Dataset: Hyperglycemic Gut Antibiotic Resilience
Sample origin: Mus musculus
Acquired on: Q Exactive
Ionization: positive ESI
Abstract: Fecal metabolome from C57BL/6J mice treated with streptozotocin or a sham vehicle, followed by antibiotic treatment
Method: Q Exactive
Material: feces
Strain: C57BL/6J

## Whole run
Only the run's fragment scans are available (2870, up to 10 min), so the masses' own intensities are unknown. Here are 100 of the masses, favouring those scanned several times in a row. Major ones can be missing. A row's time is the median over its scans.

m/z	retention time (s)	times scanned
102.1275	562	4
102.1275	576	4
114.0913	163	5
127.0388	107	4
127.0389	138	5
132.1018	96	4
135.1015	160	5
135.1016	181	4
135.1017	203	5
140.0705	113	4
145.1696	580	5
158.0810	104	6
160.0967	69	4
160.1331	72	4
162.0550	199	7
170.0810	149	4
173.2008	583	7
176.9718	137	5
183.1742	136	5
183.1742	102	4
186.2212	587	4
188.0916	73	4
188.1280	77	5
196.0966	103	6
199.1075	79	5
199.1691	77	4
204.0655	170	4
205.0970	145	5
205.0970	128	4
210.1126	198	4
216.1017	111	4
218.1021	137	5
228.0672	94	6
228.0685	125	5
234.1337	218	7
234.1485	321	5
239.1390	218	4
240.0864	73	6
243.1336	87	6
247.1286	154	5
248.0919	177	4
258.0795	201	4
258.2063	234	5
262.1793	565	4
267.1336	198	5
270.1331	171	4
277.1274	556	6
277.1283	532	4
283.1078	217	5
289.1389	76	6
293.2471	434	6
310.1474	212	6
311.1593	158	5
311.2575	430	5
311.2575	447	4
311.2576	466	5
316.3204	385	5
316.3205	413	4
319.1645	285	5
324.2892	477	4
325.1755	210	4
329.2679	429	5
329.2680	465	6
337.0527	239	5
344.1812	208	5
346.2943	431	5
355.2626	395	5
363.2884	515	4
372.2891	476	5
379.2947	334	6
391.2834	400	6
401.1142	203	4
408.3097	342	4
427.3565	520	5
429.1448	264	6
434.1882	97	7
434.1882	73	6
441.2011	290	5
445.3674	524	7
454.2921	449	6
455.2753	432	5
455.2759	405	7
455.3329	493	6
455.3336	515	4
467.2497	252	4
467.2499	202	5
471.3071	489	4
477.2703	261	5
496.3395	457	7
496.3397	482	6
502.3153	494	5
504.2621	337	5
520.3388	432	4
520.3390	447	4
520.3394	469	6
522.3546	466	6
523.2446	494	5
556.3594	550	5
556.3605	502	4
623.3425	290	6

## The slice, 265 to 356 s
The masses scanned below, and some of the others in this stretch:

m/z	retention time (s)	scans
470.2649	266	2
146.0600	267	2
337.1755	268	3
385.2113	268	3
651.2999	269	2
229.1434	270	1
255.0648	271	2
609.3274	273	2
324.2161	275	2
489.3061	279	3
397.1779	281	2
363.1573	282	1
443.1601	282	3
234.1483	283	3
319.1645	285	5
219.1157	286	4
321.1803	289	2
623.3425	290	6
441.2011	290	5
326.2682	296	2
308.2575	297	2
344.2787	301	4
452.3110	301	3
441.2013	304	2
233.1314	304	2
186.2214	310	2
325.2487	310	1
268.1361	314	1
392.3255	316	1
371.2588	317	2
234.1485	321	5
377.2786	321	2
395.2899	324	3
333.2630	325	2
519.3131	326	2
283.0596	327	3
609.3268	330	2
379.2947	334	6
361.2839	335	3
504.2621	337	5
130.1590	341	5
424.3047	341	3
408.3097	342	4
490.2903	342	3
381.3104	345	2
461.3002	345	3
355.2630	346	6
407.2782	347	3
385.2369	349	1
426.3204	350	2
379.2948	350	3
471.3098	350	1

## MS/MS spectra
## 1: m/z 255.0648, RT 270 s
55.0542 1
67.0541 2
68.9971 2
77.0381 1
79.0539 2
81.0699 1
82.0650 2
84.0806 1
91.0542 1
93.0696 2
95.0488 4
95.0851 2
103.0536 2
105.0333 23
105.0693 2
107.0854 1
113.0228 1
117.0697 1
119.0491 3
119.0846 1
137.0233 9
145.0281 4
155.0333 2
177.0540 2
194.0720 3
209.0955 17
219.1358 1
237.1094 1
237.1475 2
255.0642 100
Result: Likely formula C15H10O4 ([M+H]+, ion C15H11O4+). Confidence 0.99.
Peak formulas, by exact mass: 255.0642: C15H11O4+ precursor | 194.0720: C14H10O+• | 155.0333: C7H7O4+ (C8H4 lost) | 145.0281: C9H5O2+ (C6H6O2 lost) | 137.0233: C7H5O3+ (C8H6O lost) | 119.0491: C8H7O+ (C7H4O3 lost) | 113.0228: C5H5O3+ (C10H6O lost) | 105.0333: C7H5O+ (C8H6O3 lost) | 103.0536: C8H7+ (C7H4O4 lost) | 91.0542: C7H7+ (C8H4O4 lost) | 77.0381: C6H5+ (C9H6O4 lost) | 68.9971: C3HO2+ (C12H10O2 lost)
Possible structures for C15H10O4 [M+H]+ (probability): 7,4'-Dihydroxyflavone, O=c1cc(-c2ccc(O)cc2)oc2cc(O)ccc12 10% | none of these 90%

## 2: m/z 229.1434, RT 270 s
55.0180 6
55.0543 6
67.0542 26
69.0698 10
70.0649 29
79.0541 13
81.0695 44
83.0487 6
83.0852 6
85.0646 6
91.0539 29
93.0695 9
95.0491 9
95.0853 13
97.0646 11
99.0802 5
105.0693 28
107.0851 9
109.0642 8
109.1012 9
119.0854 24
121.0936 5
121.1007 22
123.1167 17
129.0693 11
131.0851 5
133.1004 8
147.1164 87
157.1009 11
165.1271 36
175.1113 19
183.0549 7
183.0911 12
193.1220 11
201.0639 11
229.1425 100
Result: Neutral losses: 2 H2O to 193.1220, 3 H2O to 175.1113, CH2O2 + H2O to 165.1271. Low-mass fragments fit 165.1271 C11H17O+, 123.1167 C9H15+, 121.1007 C9H13+, 109.1012 C8H13+, 107.0851 C8H11+, 99.0802 C6H11O+, 97.0646 C6H9O+, 95.0853 C7H11+, 95.0491 C6H7O+, 93.0695 C7H9+, 85.0646 C5H9O+, 83.0852 C6H11+, 81.0695 C6H9+, 79.0541 C6H7+, 70.0649 C4H8N+, 69.0698 C5H9+, 67.0542 C5H7+, 55.0543 C4H7+, 55.0180 C3H3O+. Often a marker: 70.0649 (proline immonium); isomers are possible.

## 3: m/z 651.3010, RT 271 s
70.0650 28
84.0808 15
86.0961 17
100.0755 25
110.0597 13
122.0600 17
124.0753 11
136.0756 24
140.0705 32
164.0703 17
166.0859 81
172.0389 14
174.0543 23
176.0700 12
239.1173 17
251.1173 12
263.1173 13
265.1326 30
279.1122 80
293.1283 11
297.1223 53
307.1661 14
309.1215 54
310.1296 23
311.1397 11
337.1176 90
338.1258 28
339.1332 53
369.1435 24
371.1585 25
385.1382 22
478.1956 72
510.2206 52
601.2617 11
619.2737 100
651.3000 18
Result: Likely formula C34H42N4O9 ([M+H]+, ion C34H43N4O9+). Confidence 0.79.
Peak formulas, by exact mass: 651.3000: C34H43N4O9+ precursor | 619.2737: C33H39N4O8+ (CH4O lost) | 601.2617: C33H37N4O7+ | 510.2206: C27H32N3O7+ (C7H11NO2 lost) | 478.1956: C26H28N3O6+ (C8H15NO3 lost) | 385.1382: C20H21N2O6+ | 371.1585: C20H23N2O5+ | 369.1435: C20H21N2O5+ | 339.1332: C19H19N2O4+ | 338.1258: C19H18N2O4+• | 337.1176: C19H17N2O4+ | 311.1397: C18H19N2O3+ | 310.1296: C18H18N2O3+• | 309.1215: C18H17N2O3+ | 307.1661: C19H21N3O+• | 297.1223: C17H17N2O3+ | 293.1283: C18H17N2O2+ | 279.1122: C17H15N2O2+ | 265.1326: C17H17N2O+ | 263.1173: C17H15N2O+ | 251.1173: C16H15N2O+ | 239.1173: C15H15N2O+ | 176.0700: C10H10NO2+ | 174.0543: C10H8NO2+ | 172.0389: C10H6NO2+ | 166.0859: C9H12NO2+ | 164.0703: C9H10NO2+ | 140.0705: C7H10NO2+ | 136.0756: C8H10NO+ | 124.0753: C7H10NO+ | 122.0600: C7H8NO+ | 110.0597: C6H8NO+ | 100.0755: C5H10NO+ | 86.0961: C5H12N+ | 84.0808: C5H10N+ | 70.0650: C4H8N+
Possible structures for C34H42N4O9 [M+H]+ (probability): COC(=O)C1C(=O)c2c([nH]c(CC3NC(=O)C(C)=C3CCO)c2C)C1c1[nH]c(CC2NC(=O)C(CCO)=C2C)c(C)c1CCC(=O)O (in silico) 6% | COC(=O)C1C(=O)c2c([nH]c(Cc3[nH]c(C=O)c(C)c3CCO)c2C)C1c1[nH]c(CC2NC(=O)C(CO)C2C)c(C)c1CCC(=O)O (in silico) 4% | none of these 90%

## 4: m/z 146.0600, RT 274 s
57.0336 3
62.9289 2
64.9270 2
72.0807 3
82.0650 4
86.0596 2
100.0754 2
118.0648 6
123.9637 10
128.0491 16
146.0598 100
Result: The ion is C9H8NO+.

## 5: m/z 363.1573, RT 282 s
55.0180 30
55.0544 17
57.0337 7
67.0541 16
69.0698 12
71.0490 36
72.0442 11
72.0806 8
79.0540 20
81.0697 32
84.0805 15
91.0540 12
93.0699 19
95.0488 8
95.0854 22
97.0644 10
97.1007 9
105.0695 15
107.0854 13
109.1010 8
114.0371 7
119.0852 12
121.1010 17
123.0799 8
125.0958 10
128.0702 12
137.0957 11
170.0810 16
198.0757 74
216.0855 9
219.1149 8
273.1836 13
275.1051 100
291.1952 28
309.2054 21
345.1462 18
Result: Neutral losses: H2O to 345.1462. Low-mass fragments fit 170.0810 C8H12NO3+, 137.0957 C9H13O+, 128.0702 C6H10NO2+, 125.0958 C8H13O+, 121.1010 C9H13+, 119.0852 C9H11+, 109.1010 C8H13+, 107.0854 C8H11+, 105.0695 C8H9+, 97.1007 C7H13+, 97.0644 C6H9O+, 95.0854 C7H11+, 95.0488 C6H7O+, 93.0699 C7H9+, 91.0540 C7H7+, 84.0805 C5H10N+, 81.0697 C6H9+, 79.0540 C6H7+, 72.0806 C4H10N+, 72.0442 C3H6NO+, 71.0490 C4H7O+, 69.0698 C5H9+, 67.0541 C5H7+, 57.0337 C3H5O+, 55.0544 C4H7+, 55.0180 C3H3O+. Often a marker: 84.0805 (lysine or pipecolate immonium); isomers are possible. Formula candidates: C15H27N2O6S+, score 0.40.

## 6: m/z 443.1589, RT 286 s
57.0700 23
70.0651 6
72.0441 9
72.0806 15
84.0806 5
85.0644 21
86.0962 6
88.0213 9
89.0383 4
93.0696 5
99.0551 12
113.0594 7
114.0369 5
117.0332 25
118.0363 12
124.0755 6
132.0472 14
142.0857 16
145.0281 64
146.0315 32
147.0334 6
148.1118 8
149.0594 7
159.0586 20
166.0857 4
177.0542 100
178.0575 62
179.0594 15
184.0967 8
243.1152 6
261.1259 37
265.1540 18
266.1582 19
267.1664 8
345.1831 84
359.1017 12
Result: Likely formula C16H31N2O8PS ([M+H]+, ion C16H32N2O8PS+). A better scan would help confirm this. Confidence 0.85.
Peak formulas, by exact mass: 359.1017: C11H24N2O7PS+ (C5H8O lost) | 345.1831: C16H29N2O4S+ (H3PO4 lost) | 265.1540: C14H21N2O3+ | 261.1259: C11H21N2O3S+ (C5H11O5P lost) | 243.1152: C11H19N2O2S+ | 184.0967: C9H14NO3+ | 177.0542: C10H9O3+ | 166.0857: C9H12NO2+ | 159.0586: C6H11N2OS+ | 149.0594: C9H9O2+ | 148.1118: C10H14N+ | 145.0281: C9H5O2+ | 142.0857: C7H12NO2+ | 132.0472: C5H10NOS+ | 124.0755: C7H10NO+ | 117.0332: C8H5O+ | 114.0369: C5H8NS+ | 113.0594: C6H9O2+ | 99.0551: C4H7N2O+ | 93.0696: C7H9+ | 89.0383: C7H5+ | 88.0213: C3H6NS+ | 86.0962: C5H12N+ | 85.0644: C5H9O+ | 84.0806: C5H10N+ | 72.0806: C4H10N+ | 72.0441: C3H6NO+ | 70.0651: C4H8N+ | 57.0700: C4H9+

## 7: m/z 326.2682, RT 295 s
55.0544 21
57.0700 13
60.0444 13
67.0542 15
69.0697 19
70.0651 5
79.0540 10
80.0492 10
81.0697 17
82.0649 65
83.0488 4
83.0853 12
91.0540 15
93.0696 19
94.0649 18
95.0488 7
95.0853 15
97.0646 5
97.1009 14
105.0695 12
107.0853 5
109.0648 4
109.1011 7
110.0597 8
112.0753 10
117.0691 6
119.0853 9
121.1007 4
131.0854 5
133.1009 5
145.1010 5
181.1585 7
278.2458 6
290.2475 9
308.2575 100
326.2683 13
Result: A weak lead: SPB 19:3;O3, C19H35NO3, [M+H]+. Confidence 0.75.
Peak formulas, by exact mass: 326.2683: C19H36NO3+ precursor | 308.2575: C19H34NO2+ (H2O lost) | 290.2475: C19H32NO+ (2 H2O lost) | 278.2458: C18H32NO+ (CH4O2 lost) | 181.1585: C12H21O+ (C7H15NO2 lost) | 145.1010: C11H13+ | 133.1009: C10H13+ | 131.0854: C10H11+ | 121.1007: C9H13+ | 119.0853: C9H11+ | 117.0691: C9H9+ | 112.0753: C6H10NO+ | 110.0597: C6H8NO+ | 109.1011: C8H13+ | 109.0648: C7H9O+ | 107.0853: C8H11+ | 105.0695: C8H9+ | 97.1009: C7H13+ | 97.0646: C6H9O+ | 95.0853: C7H11+ | 95.0488: C6H7O+ | 94.0649: C6H8N+ | 93.0696: C7H9+ | 91.0540: C7H7+ | 83.0853: C6H11+ | 83.0488: C5H7O+ | 82.0649: C5H8N+ | 81.0697: C6H9+ | 80.0492: C5H6N+ | 79.0540: C6H7+ | 70.0651: C4H8N+ | 69.0697: C5H9+ | 67.0542: C5H7+ | 60.0444: C2H6NO+ | 57.0700: C4H9+ | 55.0544: C4H7+

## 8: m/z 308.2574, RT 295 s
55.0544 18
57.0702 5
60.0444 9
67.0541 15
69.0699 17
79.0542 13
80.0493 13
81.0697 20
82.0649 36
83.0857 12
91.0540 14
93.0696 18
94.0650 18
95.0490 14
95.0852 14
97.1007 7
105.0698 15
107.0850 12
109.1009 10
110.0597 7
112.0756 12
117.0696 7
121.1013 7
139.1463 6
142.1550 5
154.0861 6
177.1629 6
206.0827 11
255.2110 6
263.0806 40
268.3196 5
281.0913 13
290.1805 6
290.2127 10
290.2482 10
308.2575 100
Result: Comes out with scan 7, and together they fit one molecule, C19H35NO3, as [M+H]+ there and [M+H-H2O]+ here. The ion is then C19H34NO2+.
Peak formulas, by exact mass: 308.2575: C19H34NO2+ precursor | 290.2482: C19H32NO+ (H2O lost) | 255.2110: C19H27+ (2 H2O + NH3 lost) | 177.1629: C13H21+ (C6H13NO2 lost) | 154.0861: C8H12NO2+ (C11H22 lost) | 121.1013: C9H13+ (C10H21NO2 lost) | 117.0696: C9H9+ | 112.0756: C6H10NO+ (C13H24O lost) | 110.0597: C6H8NO+ (C13H26O lost) | 109.1009: C8H13+ (C11H21NO2 lost) | 107.0850: C8H11+ | 105.0698: C8H9+ | 97.1007: C7H13+ | 95.0852: C7H11+ | 95.0490: C6H7O+ | 94.0650: C6H8N+ | 93.0696: C7H9+ | 91.0540: C7H7+ | 83.0857: C6H11+ | 82.0649: C5H8N+ | 81.0697: C6H9+ | 80.0493: C5H6N+ | 79.0542: C6H7+ | 69.0699: C5H9+ | 67.0541: C5H7+ | 60.0444: C2H6NO+ | 57.0702: C4H9+ | 55.0544: C4H7+

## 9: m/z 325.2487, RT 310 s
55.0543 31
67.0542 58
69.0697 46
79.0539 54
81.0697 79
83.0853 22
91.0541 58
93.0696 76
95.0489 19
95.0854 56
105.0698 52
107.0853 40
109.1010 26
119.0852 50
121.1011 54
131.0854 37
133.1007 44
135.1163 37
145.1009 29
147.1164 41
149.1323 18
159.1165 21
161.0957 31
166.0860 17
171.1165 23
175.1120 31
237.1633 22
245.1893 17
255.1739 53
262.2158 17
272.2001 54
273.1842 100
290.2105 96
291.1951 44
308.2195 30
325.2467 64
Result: Ion formula probably C18H33N2O3+. Confidence 0.59.
Peak formulas, by exact mass: 325.2467: C18H33N2O3+ precursor | 290.2105: C18H28NO2+ (H2O + NH3 lost) | 272.2001: C18H26NO+ (2 H2O + NH3 lost) | 262.2158: C17H28NO+ (CH5NO2 lost) | 245.1893: C17H25O+ | 175.1120: C12H15O+ | 171.1165: C13H15+ | 166.0860: C9H12NO2+ (C9H21NO lost) | 161.0957: C11H13O+ | 159.1165: C12H15+ | 149.1323: C11H17+ (C7H16N2O3 lost) | 147.1164: C11H15+ (C7H18N2O3 lost) | 145.1009: C11H13+ | 135.1163: C10H15+ (C8H18N2O3 lost) | 133.1007: C10H13+ (C8H20N2O3 lost) | 131.0854: C10H11+ | 121.1011: C9H13+ | 119.0852: C9H11+ | 109.1010: C8H13+ | 107.0853: C8H11+ | 105.0698: C8H9+ | 95.0854: C7H11+ | 95.0489: C6H7O+ | 93.0696: C7H9+ | 91.0541: C7H7+ | 83.0853: C6H11+ | 81.0697: C6H9+ | 79.0539: C6H7+ | 69.0697: C5H9+ | 67.0542: C5H7+ | 55.0543: C4H7+

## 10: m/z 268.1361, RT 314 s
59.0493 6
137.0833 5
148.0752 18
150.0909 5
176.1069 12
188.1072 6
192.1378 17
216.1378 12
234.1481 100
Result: Likely formula C14H21NO2S ([M+H]+, ion C14H22NO2S+). Confidence 0.82.
Peak formulas, by exact mass: 234.1481: C14H20NO2+ (H2S lost) | 216.1378: C14H18NO+ | 192.1378: C12H18NO+ (C2H4OS lost) | 188.1072: C12H14NO+ | 176.1069: C11H14NO+ (C3H8OS lost) | 150.0909: C9H12NO+ (C5H10OS lost) | 148.0752: C9H10NO+ (C5H12OS lost) | 59.0493: C3H7O+

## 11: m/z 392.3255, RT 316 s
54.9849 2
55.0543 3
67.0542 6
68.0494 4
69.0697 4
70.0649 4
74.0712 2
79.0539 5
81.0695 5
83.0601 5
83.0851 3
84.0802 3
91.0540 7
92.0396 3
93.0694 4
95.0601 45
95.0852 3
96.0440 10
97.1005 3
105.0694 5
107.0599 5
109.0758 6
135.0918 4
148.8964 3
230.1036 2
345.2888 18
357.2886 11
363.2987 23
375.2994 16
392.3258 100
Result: Ion formula probably C23H42N3O2+. Confidence 0.54.
Peak formulas, by exact mass: 392.3258: C23H42N3O2+ precursor | 375.2994: C23H39N2O2+ (NH3 lost) | 363.2987: C22H39N2O2+ (CH3N lost) | 357.2886: C23H37N2O+ (H2O + NH3 lost) | 345.2888: C22H37N2O+ (CH5NO lost) | 135.0918: C8H11N2+ | 109.0758: C6H9N2+ | 107.0599: C6H7N2+ | 105.0694: C8H9+ | 97.1005: C7H13+ | 96.0440: C5H6NO+ | 95.0852: C7H11+ | 95.0601: C5H7N2+ | 93.0694: C7H9+ | 91.0540: C7H7+ | 84.0802: C5H10N+ | 83.0851: C6H11+ | 83.0601: C4H7N2+ | 81.0695: C6H9+ | 79.0539: C6H7+ | 70.0649: C4H8N+ | 69.0697: C5H9+ | 68.0494: C4H6N+ | 67.0542: C5H7+ | 55.0543: C4H7+

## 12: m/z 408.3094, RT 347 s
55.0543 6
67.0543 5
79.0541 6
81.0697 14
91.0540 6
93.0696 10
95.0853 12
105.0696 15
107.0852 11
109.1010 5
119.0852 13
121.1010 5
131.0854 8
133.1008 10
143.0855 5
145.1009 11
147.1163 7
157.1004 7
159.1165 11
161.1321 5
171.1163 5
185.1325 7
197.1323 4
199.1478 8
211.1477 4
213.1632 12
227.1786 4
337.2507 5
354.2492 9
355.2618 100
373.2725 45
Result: The ion is C24H42NO4+. Confidence 1.00.
Peak formulas, by exact mass: 373.2725: C24H37O3+ (H2O + NH3 lost) | 355.2618: C24H35O2+ (2 H2O + NH3 lost) | 337.2507: C24H33O+ | 213.1632: C16H21+ | 211.1477: C16H19+ | 199.1478: C15H19+ | 197.1323: C15H17+ | 185.1325: C14H17+ | 171.1163: C13H15+ | 161.1321: C12H17+ | 159.1165: C12H15+ | 157.1004: C12H13+ | 147.1163: C11H15+ | 145.1009: C11H13+ | 143.0855: C11H11+ | 133.1008: C10H13+ | 131.0854: C10H11+ | 121.1010: C9H13+ | 119.0852: C9H11+ | 109.1010: C8H13+ | 107.0852: C8H11+ | 105.0696: C8H9+ | 95.0853: C7H11+ | 93.0696: C7H9+ | 91.0540: C7H7+ | 81.0697: C6H9+ | 79.0541: C6H7+ | 67.0543: C5H7+ | 55.0543: C4H7+
Possible structures for C24H38O4 [M+NH4]+ (probability): Apocholic acid, CC(CCC(=O)O)C1CCC2=C3CCC4CC(O)CCC4(C)C3CC(O)C21C 37% | 7alpha-hydroxy-3-oxo-5beta-cholan-24-oate, CC(CCC(=O)O)C1CCC2C3C(O)CC4CC(=O)CCC4(C)C3CCC12C 7% | none of these 56%

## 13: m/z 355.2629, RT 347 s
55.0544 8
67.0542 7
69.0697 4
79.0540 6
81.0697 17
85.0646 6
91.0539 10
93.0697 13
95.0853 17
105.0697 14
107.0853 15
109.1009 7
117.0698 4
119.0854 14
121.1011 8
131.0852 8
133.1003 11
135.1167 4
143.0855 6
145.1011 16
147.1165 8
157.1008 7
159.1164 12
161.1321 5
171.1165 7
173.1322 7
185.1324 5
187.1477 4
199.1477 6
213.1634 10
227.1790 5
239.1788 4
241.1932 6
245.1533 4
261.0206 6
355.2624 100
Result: The ion is C24H35O2+. May be an in-source fragment. Confidence 1.00.
Peak formulas, by exact mass: 355.2624: C24H35O2+ precursor | 245.1533: C16H21O2+ (C8H14 lost) | 239.1788: C18H23+ (C6H12O2 lost) | 227.1790: C17H23+ (C7H12O2 lost) | 213.1634: C16H21+ (C8H14O2 lost) | 199.1477: C15H19+ (C9H16O2 lost) | 187.1477: C14H19+ (C10H16O2 lost) | 185.1324: C14H17+ (C10H18O2 lost) | 173.1322: C13H17+ (C11H18O2 lost) | 171.1165: C13H15+ (C11H20O2 lost) | 161.1321: C12H17+ (C12H18O2 lost) | 159.1164: C12H15+ (C12H20O2 lost) | 157.1008: C12H13+ (C12H22O2 lost) | 147.1165: C11H15+ | 145.1011: C11H13+ | 143.0855: C11H11+ | 135.1167: C10H15+ | 133.1003: C10H13+ | 131.0852: C10H11+ | 121.1011: C9H13+ | 119.0854: C9H11+ | 117.0698: C9H9+ | 109.1009: C8H13+ | 107.0853: C8H11+ | 105.0697: C8H9+ | 95.0853: C7H11+ | 93.0697: C7H9+ | 91.0539: C7H7+ | 85.0646: C5H9O+ | 81.0697: C6H9+ | 79.0540: C6H7+ | 69.0697: C5H9+ | 67.0542: C5H7+ | 55.0544: C4H7+

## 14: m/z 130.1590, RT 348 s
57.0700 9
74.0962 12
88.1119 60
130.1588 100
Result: The ion is C8H20N+. Confidence 1.00.
Peak formulas, by exact mass: 130.1588: C8H20N+ precursor | 88.1119: C5H14N+ (C3H6 lost) | 74.0962: C4H12N+ (C4H8 lost) | 57.0700: C4H9+ (C4H11N lost)

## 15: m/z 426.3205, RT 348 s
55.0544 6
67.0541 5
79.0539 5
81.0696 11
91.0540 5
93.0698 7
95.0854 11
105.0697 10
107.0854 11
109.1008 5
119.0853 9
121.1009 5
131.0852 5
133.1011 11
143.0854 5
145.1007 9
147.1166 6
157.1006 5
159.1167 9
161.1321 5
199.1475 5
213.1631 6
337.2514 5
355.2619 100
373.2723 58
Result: Putatively cholic acid (C24H40O5, [M+NH4]+): CC(CCC(=O)O)C1CCC2C3C(O)CC4CC(O)CCC4(C)C3CC(O)C12C.
Peak formulas, by exact mass: 373.2723: C24H37O3+ (2 H2O + NH3 lost) | 355.2619: C24H35O2+ | 337.2514: C24H33O+ | 213.1631: C16H21+ | 199.1475: C15H19+ | 161.1321: C12H17+ | 159.1167: C12H15+ | 157.1006: C12H13+ | 147.1166: C11H15+ | 145.1007: C11H13+ | 143.0854: C11H11+ | 133.1011: C10H13+ | 131.0852: C10H11+ | 121.1009: C9H13+ | 119.0853: C9H11+ | 109.1008: C8H13+ | 107.0854: C8H11+ | 105.0697: C8H9+ | 95.0854: C7H11+ | 93.0698: C7H9+ | 91.0540: C7H7+ | 81.0696: C6H9+ | 79.0539: C6H7+ | 67.0541: C5H7+ | 55.0544: C4H7+

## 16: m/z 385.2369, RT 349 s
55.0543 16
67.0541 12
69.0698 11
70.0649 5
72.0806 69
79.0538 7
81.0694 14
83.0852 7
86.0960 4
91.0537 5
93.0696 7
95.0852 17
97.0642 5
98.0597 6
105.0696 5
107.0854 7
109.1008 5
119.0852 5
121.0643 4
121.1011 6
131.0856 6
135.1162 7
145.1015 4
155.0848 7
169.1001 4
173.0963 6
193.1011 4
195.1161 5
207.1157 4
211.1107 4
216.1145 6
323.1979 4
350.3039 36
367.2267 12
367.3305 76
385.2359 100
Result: Ion formula probably C24H33O4+. This spectrum alone may not be enough to confirm it.

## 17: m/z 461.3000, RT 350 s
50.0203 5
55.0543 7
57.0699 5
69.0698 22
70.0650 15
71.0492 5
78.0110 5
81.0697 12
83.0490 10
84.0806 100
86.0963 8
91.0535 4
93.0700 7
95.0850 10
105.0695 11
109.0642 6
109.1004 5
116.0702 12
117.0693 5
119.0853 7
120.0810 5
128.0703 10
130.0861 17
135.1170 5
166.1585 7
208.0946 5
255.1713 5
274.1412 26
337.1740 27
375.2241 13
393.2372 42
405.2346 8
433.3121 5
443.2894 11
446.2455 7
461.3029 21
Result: The ion is C26H41N2O5+. Confidence 0.98.
Peak formulas, by exact mass: 461.3029: C26H41N2O5+ precursor | 443.2894: C26H39N2O4+ (H2O lost) | 393.2372: C21H33N2O5+ (C5H8 lost) | 337.1740: C17H25N2O5+ (C9H16 lost) | 166.1585: C11H20N+ | 135.1170: C10H15+ | 130.0861: C6H12NO2+ | 128.0703: C6H10NO2+ | 120.0810: C8H10N+ | 119.0853: C9H11+ | 117.0693: C9H9+ | 116.0702: C5H10NO2+ | 109.1004: C8H13+ | 109.0642: C7H9O+ | 105.0695: C8H9+ | 95.0850: C7H11+ | 93.0700: C7H9+ | 91.0535: C7H7+ | 86.0963: C5H12N+ | 84.0806: C5H10N+ | 83.0490: C5H7O+ | 81.0697: C6H9+ | 71.0492: C4H7O+ | 70.0650: C4H8N+ | 69.0698: C5H9+ | 57.0699: C4H9+ | 55.0543: C4H7+

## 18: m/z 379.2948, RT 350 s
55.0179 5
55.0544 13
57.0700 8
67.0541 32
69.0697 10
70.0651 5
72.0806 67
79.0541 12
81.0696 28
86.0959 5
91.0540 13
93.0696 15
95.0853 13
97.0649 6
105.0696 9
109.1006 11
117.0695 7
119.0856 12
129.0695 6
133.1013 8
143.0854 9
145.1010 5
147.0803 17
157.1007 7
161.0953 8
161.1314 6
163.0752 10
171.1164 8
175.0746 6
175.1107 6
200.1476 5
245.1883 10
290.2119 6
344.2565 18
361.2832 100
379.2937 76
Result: Likely formula C22H38N2O3 ([M+H]+, ion C22H39N2O3+). Confidence 0.72.
Peak formulas, by exact mass: 379.2937: C22H39N2O3+ precursor | 361.2832: C22H37N2O2+ (H2O lost) | 344.2565: C22H34NO2+ (H2O + NH3 lost) | 290.2119: C18H28NO2+ (C4H11NO lost) | 245.1883: C17H25O+ (C5H14N2O2 lost) | 175.1107: C12H15O+ | 175.0746: C11H11O2+ | 171.1164: C13H15+ | 163.0752: C10H11O2+ | 161.1314: C12H17+ | 161.0953: C11H13O+ | 157.1007: C12H13+ | 147.0803: C10H11O+ | 145.1010: C11H13+ | 143.0854: C11H11+ | 133.1013: C10H13+ | 129.0695: C10H9+ | 119.0856: C9H11+ | 117.0695: C9H9+ | 109.1006: C8H13+ | 105.0696: C8H9+ | 97.0649: C6H9O+ | 95.0853: C7H11+ | 93.0696: C7H9+ | 91.0540: C7H7+ | 86.0959: C5H12N+ | 81.0696: C6H9+ | 79.0541: C6H7+ | 72.0806: C4H10N+ | 70.0651: C4H8N+ | 69.0697: C5H9+ | 67.0541: C5H7+ | 57.0700: C4H9+ | 55.0544: C4H7+ | 55.0179: C3H3O+

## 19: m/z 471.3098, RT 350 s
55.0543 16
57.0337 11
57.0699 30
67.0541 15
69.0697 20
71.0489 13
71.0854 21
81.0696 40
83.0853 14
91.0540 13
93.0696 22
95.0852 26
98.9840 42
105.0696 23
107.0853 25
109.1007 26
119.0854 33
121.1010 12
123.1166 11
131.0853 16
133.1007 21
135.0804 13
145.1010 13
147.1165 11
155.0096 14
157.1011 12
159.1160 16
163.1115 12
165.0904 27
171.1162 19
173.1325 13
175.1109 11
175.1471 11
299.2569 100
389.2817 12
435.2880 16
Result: The ion is C29H43O5+. A better scan would help confirm this. Confidence 0.96.
Peak formulas, by exact mass: 435.2880: C29H39O3+ (2 H2O lost) | 389.2817: C28H37O+ | 299.2569: C18H35O3+ (C11H8O2 lost) | 175.1471: C13H19+ | 175.1109: C12H15O+ | 173.1325: C13H17+ | 171.1162: C13H15+ | 165.0904: C10H13O2+ | 163.1115: C11H15O+ | 159.1160: C12H15+ | 157.1011: C12H13+ | 147.1165: C11H15+ | 145.1010: C11H13+ | 135.0804: C9H11O+ | 133.1007: C10H13+ | 131.0853: C10H11+ | 123.1166: C9H15+ | 121.1010: C9H13+ | 119.0854: C9H11+ | 109.1007: C8H13+ | 107.0853: C8H11+ | 105.0696: C8H9+ | 95.0852: C7H11+ | 93.0696: C7H9+ | 91.0540: C7H7+ | 83.0853: C6H11+ | 81.0696: C6H9+ | 71.0854: C5H11+ | 71.0489: C4H7O+ | 69.0697: C5H9+ | 67.0541: C5H7+ | 57.0699: C4H9+ | 57.0337: C3H5O+ | 55.0543: C4H7+
Possible structures for C29H42O5 [M+H]+ (probability): C=C1CC2C(C)(CC1O)CC1OC(=O)C23CCC2(C)C4CC(O)C(=O)C(C)C4(C)CCC2C13C 8% | C=C1C(O)C(O)CC2(C)C1CCC1(C)C2C2OC2C23OC(=O)C4(CCC(C)(C)CC42)CCC13C 7% | C=C1CCC23CCC4(C)C5(C)CCC6C(C)(CO)C(O)CCC6(C)C5C5OC5C4(OC2=O)C3C1 7% | 19alpha-19-Hydroxy-3,11-dioxo-12-ursen-28-oic acid, CC1CCC2(C(=O)O)CCC3C(=CC(=O)C4C3(C)CCC3C(C)(C)C(=O)CCC34C)C2C1(C)O 3% | none of these 75%

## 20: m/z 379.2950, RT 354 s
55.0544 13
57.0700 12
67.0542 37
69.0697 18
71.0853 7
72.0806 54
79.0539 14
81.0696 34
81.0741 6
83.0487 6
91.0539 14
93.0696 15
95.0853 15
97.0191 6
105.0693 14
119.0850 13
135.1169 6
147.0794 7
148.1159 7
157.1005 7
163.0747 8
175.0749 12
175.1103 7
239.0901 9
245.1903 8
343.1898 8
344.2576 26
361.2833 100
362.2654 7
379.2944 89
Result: Likely formula C22H38N2O3 ([M+H]+, ion C22H39N2O3+). Confidence 0.79.
Peak formulas, by exact mass: 379.2944: C22H39N2O3+ precursor | 361.2833: C22H37N2O2+ (H2O lost) | 344.2576: C22H34NO2+ (H2O + NH3 lost) | 245.1903: C17H25O+ (C5H14N2O2 lost) | 175.0749: C11H11O2+ | 163.0747: C10H11O2+ | 157.1005: C12H13+ | 147.0794: C10H11O+ | 135.1169: C10H15+ | 119.0850: C9H11+ | 105.0693: C8H9+ | 95.0853: C7H11+ | 93.0696: C7H9+ | 91.0539: C7H7+ | 83.0487: C5H7O+ | 81.0696: C6H9+ | 79.0539: C6H7+ | 72.0806: C4H10N+ | 71.0853: C5H11+ | 69.0697: C5H9+ | 67.0542: C5H7+ | 57.0700: C4H9+ | 55.0544: C4H7+

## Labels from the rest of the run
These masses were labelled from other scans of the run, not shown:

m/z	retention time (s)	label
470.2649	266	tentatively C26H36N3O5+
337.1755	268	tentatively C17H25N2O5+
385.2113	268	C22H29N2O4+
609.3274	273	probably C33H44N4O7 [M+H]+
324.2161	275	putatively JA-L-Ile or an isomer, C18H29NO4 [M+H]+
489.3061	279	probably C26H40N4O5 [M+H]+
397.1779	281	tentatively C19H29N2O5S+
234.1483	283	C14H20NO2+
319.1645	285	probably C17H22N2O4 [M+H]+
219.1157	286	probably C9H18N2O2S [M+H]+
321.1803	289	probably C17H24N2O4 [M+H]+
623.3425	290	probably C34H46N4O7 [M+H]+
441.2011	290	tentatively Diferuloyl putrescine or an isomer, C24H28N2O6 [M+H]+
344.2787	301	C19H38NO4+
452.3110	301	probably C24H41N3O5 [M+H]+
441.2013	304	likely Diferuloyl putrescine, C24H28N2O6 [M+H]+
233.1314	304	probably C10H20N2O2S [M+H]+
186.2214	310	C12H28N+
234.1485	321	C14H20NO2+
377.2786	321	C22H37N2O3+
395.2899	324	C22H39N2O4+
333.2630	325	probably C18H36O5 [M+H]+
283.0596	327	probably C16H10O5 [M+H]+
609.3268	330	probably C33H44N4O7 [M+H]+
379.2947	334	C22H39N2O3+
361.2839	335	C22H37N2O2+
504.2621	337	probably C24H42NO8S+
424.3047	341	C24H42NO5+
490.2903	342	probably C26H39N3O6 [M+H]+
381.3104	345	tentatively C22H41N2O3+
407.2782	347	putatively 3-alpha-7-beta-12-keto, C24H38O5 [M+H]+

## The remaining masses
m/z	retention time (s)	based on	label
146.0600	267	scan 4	probably C9H8NO+
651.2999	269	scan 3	probably C34H42N4O9 [M+H]+
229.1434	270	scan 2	not assigned
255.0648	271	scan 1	probably C15H10O4 [M+H]+
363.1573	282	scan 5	not assigned
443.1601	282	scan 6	probably C16H31N2O8PS [M+H]+
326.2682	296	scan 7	tentatively SPB 19:3;O3, C19H35NO3 [M+H]+
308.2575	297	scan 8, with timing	probably [M+H-H2O]+ of the molecule that gives 326.2682 (tentatively SPB 19:3;O3)
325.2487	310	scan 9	tentatively C18H33N2O3+
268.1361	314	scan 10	probably C14H21NO2S [M+H]+
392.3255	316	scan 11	tentatively C23H42N3O2+
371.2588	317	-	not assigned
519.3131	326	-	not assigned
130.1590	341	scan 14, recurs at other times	C8H20N+ (perhaps background, or a peak's tail)
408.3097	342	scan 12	C24H42NO4+
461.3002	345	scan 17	C26H41N2O5+
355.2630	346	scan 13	C24H35O2+
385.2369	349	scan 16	tentatively C24H33O4+
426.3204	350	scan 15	putatively cholic acid, C24H40O5 [M+NH4]+
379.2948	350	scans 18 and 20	probably C22H38N2O3 [M+H]+
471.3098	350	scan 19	probably C29H43O5+

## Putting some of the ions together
- At 296 s, 2 masses probably come from one molecule, tentatively SPB 19:3;O3 (C19H35NO3): 326.2682 [M+H]+ and 308.2575 [M+H-H2O]+.